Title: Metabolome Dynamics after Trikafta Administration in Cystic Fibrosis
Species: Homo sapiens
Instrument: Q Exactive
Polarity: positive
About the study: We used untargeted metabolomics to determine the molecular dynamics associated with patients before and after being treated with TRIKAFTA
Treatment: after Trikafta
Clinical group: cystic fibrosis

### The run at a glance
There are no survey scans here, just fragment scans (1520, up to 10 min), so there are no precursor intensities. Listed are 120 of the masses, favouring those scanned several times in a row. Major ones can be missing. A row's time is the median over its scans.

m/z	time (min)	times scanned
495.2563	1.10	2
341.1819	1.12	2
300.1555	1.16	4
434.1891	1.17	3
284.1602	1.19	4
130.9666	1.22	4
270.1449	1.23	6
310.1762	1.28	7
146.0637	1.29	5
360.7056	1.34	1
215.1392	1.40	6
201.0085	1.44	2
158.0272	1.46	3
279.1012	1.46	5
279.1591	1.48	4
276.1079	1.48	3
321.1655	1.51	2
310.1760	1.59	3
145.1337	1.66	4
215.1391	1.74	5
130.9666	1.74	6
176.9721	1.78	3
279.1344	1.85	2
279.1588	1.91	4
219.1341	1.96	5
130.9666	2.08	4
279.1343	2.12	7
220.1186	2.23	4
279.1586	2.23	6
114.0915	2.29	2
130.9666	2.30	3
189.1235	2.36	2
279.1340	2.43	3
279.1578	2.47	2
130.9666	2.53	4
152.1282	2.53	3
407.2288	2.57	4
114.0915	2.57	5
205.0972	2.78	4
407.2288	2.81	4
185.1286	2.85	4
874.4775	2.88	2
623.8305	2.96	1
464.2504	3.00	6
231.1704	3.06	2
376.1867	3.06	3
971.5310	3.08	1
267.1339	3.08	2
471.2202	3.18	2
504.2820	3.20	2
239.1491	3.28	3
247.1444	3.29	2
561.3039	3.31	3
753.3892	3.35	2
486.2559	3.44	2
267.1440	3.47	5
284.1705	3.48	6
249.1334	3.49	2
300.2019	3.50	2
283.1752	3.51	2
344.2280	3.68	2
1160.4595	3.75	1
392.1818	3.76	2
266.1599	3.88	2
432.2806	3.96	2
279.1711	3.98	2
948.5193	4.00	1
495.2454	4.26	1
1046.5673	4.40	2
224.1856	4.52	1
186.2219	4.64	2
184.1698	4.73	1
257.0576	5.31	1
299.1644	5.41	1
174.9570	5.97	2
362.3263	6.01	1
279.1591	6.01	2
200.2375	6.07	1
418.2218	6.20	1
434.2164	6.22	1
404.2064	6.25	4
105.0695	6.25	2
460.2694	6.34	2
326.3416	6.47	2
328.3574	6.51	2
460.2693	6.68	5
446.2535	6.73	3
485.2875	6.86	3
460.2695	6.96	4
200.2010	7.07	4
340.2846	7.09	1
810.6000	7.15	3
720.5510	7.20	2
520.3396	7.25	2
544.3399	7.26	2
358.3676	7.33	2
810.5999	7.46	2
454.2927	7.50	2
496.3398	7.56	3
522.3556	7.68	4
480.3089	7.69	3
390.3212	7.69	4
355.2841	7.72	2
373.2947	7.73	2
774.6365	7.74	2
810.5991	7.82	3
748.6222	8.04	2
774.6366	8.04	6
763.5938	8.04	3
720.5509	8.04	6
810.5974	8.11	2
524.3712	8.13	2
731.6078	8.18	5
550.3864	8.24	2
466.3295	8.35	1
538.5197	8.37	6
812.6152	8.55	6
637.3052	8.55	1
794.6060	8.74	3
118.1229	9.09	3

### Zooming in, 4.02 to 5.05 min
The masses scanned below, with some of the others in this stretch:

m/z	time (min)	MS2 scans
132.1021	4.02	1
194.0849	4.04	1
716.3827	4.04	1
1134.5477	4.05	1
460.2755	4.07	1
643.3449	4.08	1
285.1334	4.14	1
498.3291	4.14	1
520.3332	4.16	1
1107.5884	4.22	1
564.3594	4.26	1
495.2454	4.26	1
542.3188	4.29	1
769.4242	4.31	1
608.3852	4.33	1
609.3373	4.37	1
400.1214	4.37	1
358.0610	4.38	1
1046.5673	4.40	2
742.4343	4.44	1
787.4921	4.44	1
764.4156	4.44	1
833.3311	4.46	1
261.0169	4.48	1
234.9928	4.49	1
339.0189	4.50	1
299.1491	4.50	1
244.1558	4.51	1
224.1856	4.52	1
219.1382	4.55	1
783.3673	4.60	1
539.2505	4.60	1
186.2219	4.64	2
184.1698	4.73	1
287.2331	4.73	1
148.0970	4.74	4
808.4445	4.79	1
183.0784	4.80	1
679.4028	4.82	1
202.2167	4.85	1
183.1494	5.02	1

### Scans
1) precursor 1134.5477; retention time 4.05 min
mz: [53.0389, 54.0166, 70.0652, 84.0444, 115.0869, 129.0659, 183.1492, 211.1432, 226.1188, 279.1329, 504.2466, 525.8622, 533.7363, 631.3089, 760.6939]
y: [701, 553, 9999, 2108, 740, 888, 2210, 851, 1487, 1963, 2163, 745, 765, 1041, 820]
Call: Best ion formula, uncertain: C54H76N11O16+. Confidence 0.61.
Assigned peaks:
53.0389 C4H5+
70.0652 C4H8N+
84.0444 C4H6NO+
115.0869 C5H11N2O+
129.0659 C5H9N2O2+
183.1492 C10H19N2O+
211.1432 C11H19N2O2+
226.1188 C10H16N3O3+

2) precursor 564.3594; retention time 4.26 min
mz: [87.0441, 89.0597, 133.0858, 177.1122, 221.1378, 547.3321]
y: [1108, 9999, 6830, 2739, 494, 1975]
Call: C24H50O13, seen as [M+NH4]+. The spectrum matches dodecaethylene glycol, OCCOCCOCCOCCOCCOCCOCCOCCOCCOCCOCCOCCO (MSI level 2). Compound class: Organooxygen compounds.
Assigned peaks:
87.0441 C4H7O2+
89.0597 C4H9O2+
133.0858 C6H13O3+
177.1122 C8H17O4+
221.1378 C10H21O5+
547.3321 C24H51O13+

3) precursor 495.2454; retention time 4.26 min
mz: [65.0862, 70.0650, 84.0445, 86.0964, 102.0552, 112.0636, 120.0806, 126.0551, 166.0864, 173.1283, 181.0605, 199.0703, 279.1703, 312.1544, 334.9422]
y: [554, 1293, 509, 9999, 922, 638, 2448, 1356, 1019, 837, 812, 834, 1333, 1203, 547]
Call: C23H35N4O8+; most likely C23H34N4O8 as [M+H]+. No structure assigned. Confidence 0.98. Class: Polypeptides.
Assigned peaks:
70.0650 C4H8N+
84.0445 C4H6NO+
86.0964 C5H12N+
102.0552 C4H8NO2+
120.0806 C8H10N+
126.0551 C6H8NO2+
166.0864 C9H12NO2+
173.1283 C8H17N2O2+
181.0605 C8H9N2O3+
199.0703 C8H11N2O4+
279.1703 C15H23N2O3+
312.1544 C14H22N3O5+
Chance of each structure for C23H34N4O8 [M+H]+:
0.20 CC(C)CC(NC(=O)C(CO)NC(=O)C(N)CCC(=O)O)C(=O)NC(Cc1ccccc1)C(=O)O (in silico)
0.80 not listed

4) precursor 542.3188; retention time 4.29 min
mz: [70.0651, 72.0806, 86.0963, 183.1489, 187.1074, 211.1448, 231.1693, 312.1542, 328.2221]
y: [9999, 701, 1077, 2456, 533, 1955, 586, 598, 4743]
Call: C25H44N5O8+; most likely C25H43N5O8 as [M+H]+. No structure assigned. Confidence 1.00. Class: Polypeptides.
Assigned peaks:
70.0651 C4H8N+
72.0806 C4H10N+
86.0963 C5H12N+
183.1489 C10H19N2O+
187.1074 C8H15N2O3+
211.1448 C11H19N2O2+
328.2221 C16H30N3O4+
Chance of each structure for C25H43N5O8 [M+H]+:
0.14 CC(C)CC(NC(=O)C1CCCN1C(=O)C(NC(=O)C(N)CC(=O)O)C(C)C)C(=O)NC(C(=O)O)C(C)C (in silico)
0.06 CCC(C)C(NC(=O)C1CCCN1C(=O)C(NC(=O)C(N)CC(=O)O)C(C)C)C(=O)NC(C(=O)O)C(C)C (in silico)
0.80 not listed

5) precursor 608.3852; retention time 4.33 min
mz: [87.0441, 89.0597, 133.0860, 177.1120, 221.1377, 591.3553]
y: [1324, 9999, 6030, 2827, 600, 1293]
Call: Formula C26H54O14, ion [M+NH4]+. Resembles HO-PEG13-OH (OCCOCCOCCOCCOCCOCCOCCOCCOCCOCCOCCOCCOCCO) but not peak for peak; possibly an isomer.
Assigned peaks:
87.0441 C4H7O2+
89.0597 C4H9O2+
133.0860 C6H13O3+
177.1120 C8H17O4+
221.1377 C10H21O5+

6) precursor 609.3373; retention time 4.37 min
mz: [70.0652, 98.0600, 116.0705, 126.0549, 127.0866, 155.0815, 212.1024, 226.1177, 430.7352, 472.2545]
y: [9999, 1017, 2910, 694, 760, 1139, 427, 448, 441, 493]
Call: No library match. No formula scored well. Fragments with one fitting formula: 155.0815 C7H11N2O2+, 127.0866 C6H11N2O+, 126.0549 C6H8NO2+, 116.0705 C5H10NO2+, 98.0600 C5H8NO+, 70.0652 C4H8N+.

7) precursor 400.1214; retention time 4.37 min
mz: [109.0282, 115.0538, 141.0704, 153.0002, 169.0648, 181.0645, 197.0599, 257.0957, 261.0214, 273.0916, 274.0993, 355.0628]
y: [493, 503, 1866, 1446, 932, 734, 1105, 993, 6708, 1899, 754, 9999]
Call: Best ion formula, uncertain: C21H22NO5S+. Confidence 0.77.
Assigned peaks:
109.0282 C6H5O2+
115.0538 C9H7+
141.0704 C11H9+
153.0002 C7H5O2S+
169.0648 C12H9O+
181.0645 C13H9O+
197.0599 C13H9O2+
257.0957 C19H13O+
261.0214 C13H9O4S+
273.0916 C19H13O2+
355.0628 C19H15O5S+

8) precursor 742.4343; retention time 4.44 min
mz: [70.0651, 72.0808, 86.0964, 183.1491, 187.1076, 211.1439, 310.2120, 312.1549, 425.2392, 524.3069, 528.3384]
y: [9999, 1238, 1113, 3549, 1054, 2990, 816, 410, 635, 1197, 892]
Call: C34H60N7O11+; most likely C34H59N7O11 as [M+H]+. No structure assigned. Confidence 0.98. Class: Carboxylic acids and derivatives.
Assigned peaks:
70.0651 C4H8N+
72.0808 C4H10N+
86.0964 C5H12N+
183.1491 C10H19N2O+
187.1076 C8H15N2O3+
211.1439 C11H19N2O2+
310.2120 C16H28N3O3+
312.1549 C14H22N3O5+

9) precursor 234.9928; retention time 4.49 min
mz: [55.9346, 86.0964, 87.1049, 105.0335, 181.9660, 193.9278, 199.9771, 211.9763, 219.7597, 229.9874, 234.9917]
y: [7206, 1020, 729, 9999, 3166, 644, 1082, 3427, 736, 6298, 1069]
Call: Likely inorganic or metal-containing ion. Confidence 0.80.

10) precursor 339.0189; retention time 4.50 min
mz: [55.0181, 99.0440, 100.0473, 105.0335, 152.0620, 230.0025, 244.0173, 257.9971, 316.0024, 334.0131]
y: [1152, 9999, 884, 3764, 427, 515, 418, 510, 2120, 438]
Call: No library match. No formula scored well. Fragments with one fitting formula: 99.0440 C5H7O2+, 55.0181 C3H3O+.

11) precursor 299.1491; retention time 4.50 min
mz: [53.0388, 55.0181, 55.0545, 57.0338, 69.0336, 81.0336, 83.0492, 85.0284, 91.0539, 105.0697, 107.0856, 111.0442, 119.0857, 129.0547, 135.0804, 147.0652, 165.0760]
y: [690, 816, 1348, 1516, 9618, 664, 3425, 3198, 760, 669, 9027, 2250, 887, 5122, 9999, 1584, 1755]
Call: C15H23O6+; most likely C15H22O6 as [M+H]+. No structure assigned. Confidence 0.98.
Assigned peaks:
53.0388 C4H5+
55.0181 C3H3O+
55.0545 C4H7+
57.0338 C3H5O+
69.0336 C4H5O+
81.0336 C5H5O+
83.0492 C5H7O+
85.0284 C4H5O2+
91.0539 C7H7+
105.0697 C8H9+
107.0856 C8H11+
111.0442 C6H7O2+
119.0857 C9H11+
129.0547 C6H9O3+
135.0804 C9H11O+
147.0652 C6H11O4+
165.0760 C6H13O5+
Chance of each structure for C15H22O6 [M+H]+:
0.14 Cc1ccc(C2OCC(O)C(C(O)C(O)CO)O2)cc1C
0.11 Cc1ccc(C2OC(CO)C(O)C(C(O)CO)O2)cc1C
0.05 Cc1ccc(C2OCC(O)C(C(O)C(O)CO)O2)c(C)c1
0.70 not listed

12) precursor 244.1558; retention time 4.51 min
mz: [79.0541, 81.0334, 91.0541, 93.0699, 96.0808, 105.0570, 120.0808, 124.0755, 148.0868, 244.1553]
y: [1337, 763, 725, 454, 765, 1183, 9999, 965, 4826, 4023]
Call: Best ion formula, uncertain: C13H18N5+. Confidence 0.51.
Assigned peaks:
79.0541 C6H7+
91.0541 C7H7+
93.0699 C7H9+
96.0808 C6H10N+
105.0570 C7H7N+•
120.0808 C8H10N+
148.0868 C8H10N3+
244.1553 C13H18N5+ (precursor)

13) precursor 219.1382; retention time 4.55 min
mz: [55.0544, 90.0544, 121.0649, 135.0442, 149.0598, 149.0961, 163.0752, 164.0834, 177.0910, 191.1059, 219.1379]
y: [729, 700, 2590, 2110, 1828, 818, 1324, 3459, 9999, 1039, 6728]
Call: Composition C14H19O2+; not identified further. Confidence 0.99.
Assigned peaks:
55.0544 C4H7+
121.0649 C8H9O+
135.0442 C8H7O2+
149.0598 C9H9O2+
149.0961 C10H13O+
163.0752 C10H11O2+
164.0834 C10H12O2+•
177.0910 C11H13O2+
191.1059 C12H15O2+
219.1379 C14H19O2+ (precursor)
Chance of each structure for C14H18O2 [M+H]+:
0.12 2,2,7,7-tetramethyl-3,6-dihydrofuro[3,2-g][1]benzofuran, CC1(C)Cc2ccc3c(c2O1)OC(C)(C)C3
0.05 3,8-dimethyl-2,3,4,7,8,9-hexahydropyrano[2,3-g]chromene, CC1COc2cc3c(cc2C1)OCC(C)C3
0.04 2,2-dimethyl-7-(2-methylprop-2-enoxy)-3H-1-benzofuran, C=C(C)COc1cccc2c1OC(C)(C)C2
0.79 not listed

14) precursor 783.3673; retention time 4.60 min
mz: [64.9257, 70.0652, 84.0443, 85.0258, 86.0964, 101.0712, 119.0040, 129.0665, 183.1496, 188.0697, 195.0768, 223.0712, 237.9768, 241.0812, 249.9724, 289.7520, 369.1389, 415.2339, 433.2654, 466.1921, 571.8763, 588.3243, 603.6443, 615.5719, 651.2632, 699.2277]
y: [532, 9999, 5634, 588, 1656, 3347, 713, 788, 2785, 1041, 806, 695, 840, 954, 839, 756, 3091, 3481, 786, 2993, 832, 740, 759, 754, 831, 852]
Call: C37H51N8O11+; most likely C37H50N8O11 as [M+H]+. No structure assigned. Confidence 0.92.
Assigned peaks:
70.0652 C4H8N+
84.0443 C4H6NO+
86.0964 C5H12N+
101.0712 C4H9N2O+
129.0665 C5H9N2O2+
183.1496 C10H19N2O+
188.0697 C11H10NO2+
195.0768 C9H11N2O3+
223.0712 C10H11N2O4+
241.0812 C10H13N2O5+
466.1921 C20H28N5O8+
Chance of each structure for C37H50N8O11 [M+H]+:
0.11 CCC(C)C(NC(=O)C1CCCN1C(=O)C(CCC(N)=O)NC(=O)C(CCC(=O)O)NC(=O)C1CCC(=O)N1)C(=O)NC(Cc1c[nH]c2ccccc12)C(=O)O (in silico)
0.05 CC(C)CC(NC(=O)C1CCCN1C(=O)C(CCC(N)=O)NC(=O)C(CCC(=O)O)NC(=O)C1CCC(=O)N1)C(=O)NC(Cc1c[nH]c2ccccc12)C(=O)O (in silico)
0.84 not listed

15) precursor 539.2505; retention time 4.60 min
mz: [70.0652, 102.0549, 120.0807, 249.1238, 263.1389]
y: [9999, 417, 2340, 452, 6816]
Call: Composition C28H35N4O7+; not identified further. Confidence 0.99. Class: Polypeptides.
Assigned peaks:
70.0652 C4H8N+
102.0549 C4H8NO2+
120.0807 C8H10N+
249.1238 C13H17N2O3+
263.1389 C14H19N2O3+

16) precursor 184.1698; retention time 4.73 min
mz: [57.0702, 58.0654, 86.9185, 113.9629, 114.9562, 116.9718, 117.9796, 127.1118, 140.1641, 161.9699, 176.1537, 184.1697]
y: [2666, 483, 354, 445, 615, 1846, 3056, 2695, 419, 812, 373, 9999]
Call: Composition C11H22NO+; not identified further.

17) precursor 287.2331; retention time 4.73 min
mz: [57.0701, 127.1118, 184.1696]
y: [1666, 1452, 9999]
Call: [M+H]+ of C15H30N2O3, probably carboxymethyl-dimethyl-[3-(octanoylamino)propyl]azanium, CCCCCCCC(=O)NCCC[N+](C)(C)CC(=O)[O-]. Confidence 0.72. Class: Carboxylic acids and derivatives.
Assigned peaks:
57.0701 C4H9+
127.1118 C8H15O+
184.1696 C11H22NO+
Chance of each structure for C15H30N2O3 [M+H]+:
0.72 carboxymethyl-dimethyl-[3-(octanoylamino)propyl]azanium, CCCCCCCC(=O)NCCC[N+](C)(C)CC(=O)[O-]
0.28 not listed

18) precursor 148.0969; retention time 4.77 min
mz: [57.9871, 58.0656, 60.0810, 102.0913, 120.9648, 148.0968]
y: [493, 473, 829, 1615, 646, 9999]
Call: Composition C6H14NO3+; not identified further. Confidence 0.99.
Assigned peaks:
58.0656 C3H8N+
60.0810 C3H10N+
102.0913 C5H12NO+
148.0968 C6H14NO3+ (precursor)

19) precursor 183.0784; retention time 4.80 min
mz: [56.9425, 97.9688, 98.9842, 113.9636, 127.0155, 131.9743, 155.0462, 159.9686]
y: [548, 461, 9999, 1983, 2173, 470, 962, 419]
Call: [M+H]+ of C6H15O4P: Triethyl phosphate, CCOP(=O)(OCC)OCC. Confidence 0.97. Class: Organic phosphoric acids and derivatives.
Assigned peaks:
98.9842 H4O4P+
127.0155 C2H8O4P+
155.0462 C4H12O4P+
Chance of each structure for C6H15O4P [M+H]+:
0.97 Triethyl phosphate, CCOP(=O)(OCC)OCC
0.03 not listed

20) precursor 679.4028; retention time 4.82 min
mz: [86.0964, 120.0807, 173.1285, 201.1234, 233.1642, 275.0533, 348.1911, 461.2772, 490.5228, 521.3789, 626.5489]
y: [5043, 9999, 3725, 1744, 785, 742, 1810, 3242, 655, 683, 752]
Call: C33H55N6O9+; most likely C33H54N6O9 as [M+H]+. No structure assigned. Confidence 0.97. Class: Polypeptides.
Assigned peaks:
86.0964 C5H12N+
120.0807 C8H10N+
173.1285 C8H17N2O2+
201.1234 C9H17N2O3+
233.1642 C14H21N2O+
348.1911 C18H26N3O4+

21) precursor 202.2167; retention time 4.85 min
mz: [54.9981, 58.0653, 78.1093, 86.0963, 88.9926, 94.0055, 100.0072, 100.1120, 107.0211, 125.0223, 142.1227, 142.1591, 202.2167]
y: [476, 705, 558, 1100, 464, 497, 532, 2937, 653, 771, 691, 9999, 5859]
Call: C12H28NO+; most likely C12H27NO as [M+H]+. No structure assigned. Confidence 0.92. Class: Organonitrogen compounds.
Assigned peaks:
58.0653 C3H8N+
86.0963 C5H12N+
100.1120 C6H14N+
142.1591 C9H20N+
202.2167 C12H28NO+ (precursor)
Chance of each structure for C12H27NO [M+H]+:
0.11 4-(dibutylamino)butan-2-ol, CCCCN(CCCC)CCC(C)O (in silico)
0.89 not listed

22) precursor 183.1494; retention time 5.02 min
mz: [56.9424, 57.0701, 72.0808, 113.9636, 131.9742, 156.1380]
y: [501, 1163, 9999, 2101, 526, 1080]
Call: C10H19N2O+; most likely C10H18N2O as [M+H]+. No structure assigned. Confidence 0.97.
Assigned peaks:
57.0701 C4H9+
72.0808 C4H10N+
156.1380 C9H18NO+

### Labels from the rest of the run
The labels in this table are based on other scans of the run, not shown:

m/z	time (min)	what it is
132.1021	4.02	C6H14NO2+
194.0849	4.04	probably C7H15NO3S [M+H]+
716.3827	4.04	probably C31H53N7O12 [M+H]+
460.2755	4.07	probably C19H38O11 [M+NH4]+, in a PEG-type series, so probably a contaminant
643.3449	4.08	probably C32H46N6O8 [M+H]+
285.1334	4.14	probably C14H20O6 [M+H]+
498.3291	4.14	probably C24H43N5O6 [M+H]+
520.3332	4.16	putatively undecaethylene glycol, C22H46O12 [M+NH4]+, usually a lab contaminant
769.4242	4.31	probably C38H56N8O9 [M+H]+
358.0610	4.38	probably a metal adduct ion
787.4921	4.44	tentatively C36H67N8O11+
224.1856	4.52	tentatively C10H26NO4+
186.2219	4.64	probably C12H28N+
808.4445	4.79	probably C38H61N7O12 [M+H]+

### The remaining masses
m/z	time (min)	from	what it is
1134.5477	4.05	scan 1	tentatively C54H76N11O16+
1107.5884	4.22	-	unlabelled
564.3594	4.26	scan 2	putatively dodecaethylene glycol, C24H50O13 [M+NH4]+, usually a lab contaminant
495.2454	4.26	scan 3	probably C23H34N4O8 [M+H]+
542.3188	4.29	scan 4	probably C25H43N5O8 [M+H]+
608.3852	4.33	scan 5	tentatively HO-PEG13-OH or an isomer, C26H54O14 [M+NH4]+, usually a lab contaminant
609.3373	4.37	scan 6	unlabelled
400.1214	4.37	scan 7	tentatively C21H22NO5S+
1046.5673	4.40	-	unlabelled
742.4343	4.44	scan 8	probably C34H59N7O11 [M+H]+
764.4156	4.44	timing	probably [M+Na]+ of the molecule that gives 742.4343 (C34H59N7O11)
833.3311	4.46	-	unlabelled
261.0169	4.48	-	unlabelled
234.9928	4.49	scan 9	probably an inorganic or metal-containing ion
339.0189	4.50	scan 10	unlabelled
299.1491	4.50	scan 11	probably C15H22O6 [M+H]+
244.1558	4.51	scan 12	tentatively C13H18N5+
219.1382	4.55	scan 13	C14H19O2+
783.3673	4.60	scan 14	probably C37H50N8O11 [M+H]+
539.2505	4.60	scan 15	C28H35N4O7+
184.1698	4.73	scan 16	probably C11H22NO+
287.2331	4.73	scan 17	likely carboxymethyl-dimethyl-[3-(octanoylamino)propyl]azanium, C15H30N2O3 [M+H]+, usually a lab contaminant
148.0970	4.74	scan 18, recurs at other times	C6H14NO3+ (perhaps background, or a peak's tail)
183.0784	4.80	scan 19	Triethyl phosphate, C6H15O4P [M+H]+, usually a lab contaminant
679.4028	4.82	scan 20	probably C33H54N6O9 [M+H]+
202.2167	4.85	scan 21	probably C12H27NO [M+H]+
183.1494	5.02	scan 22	probably C10H18N2O [M+H]+

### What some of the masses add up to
- At 4.44 min, 2 masses probably come from one molecule, C34H59N7O11: 742.4343 [M+H]+ and 764.4156 [M+Na]+.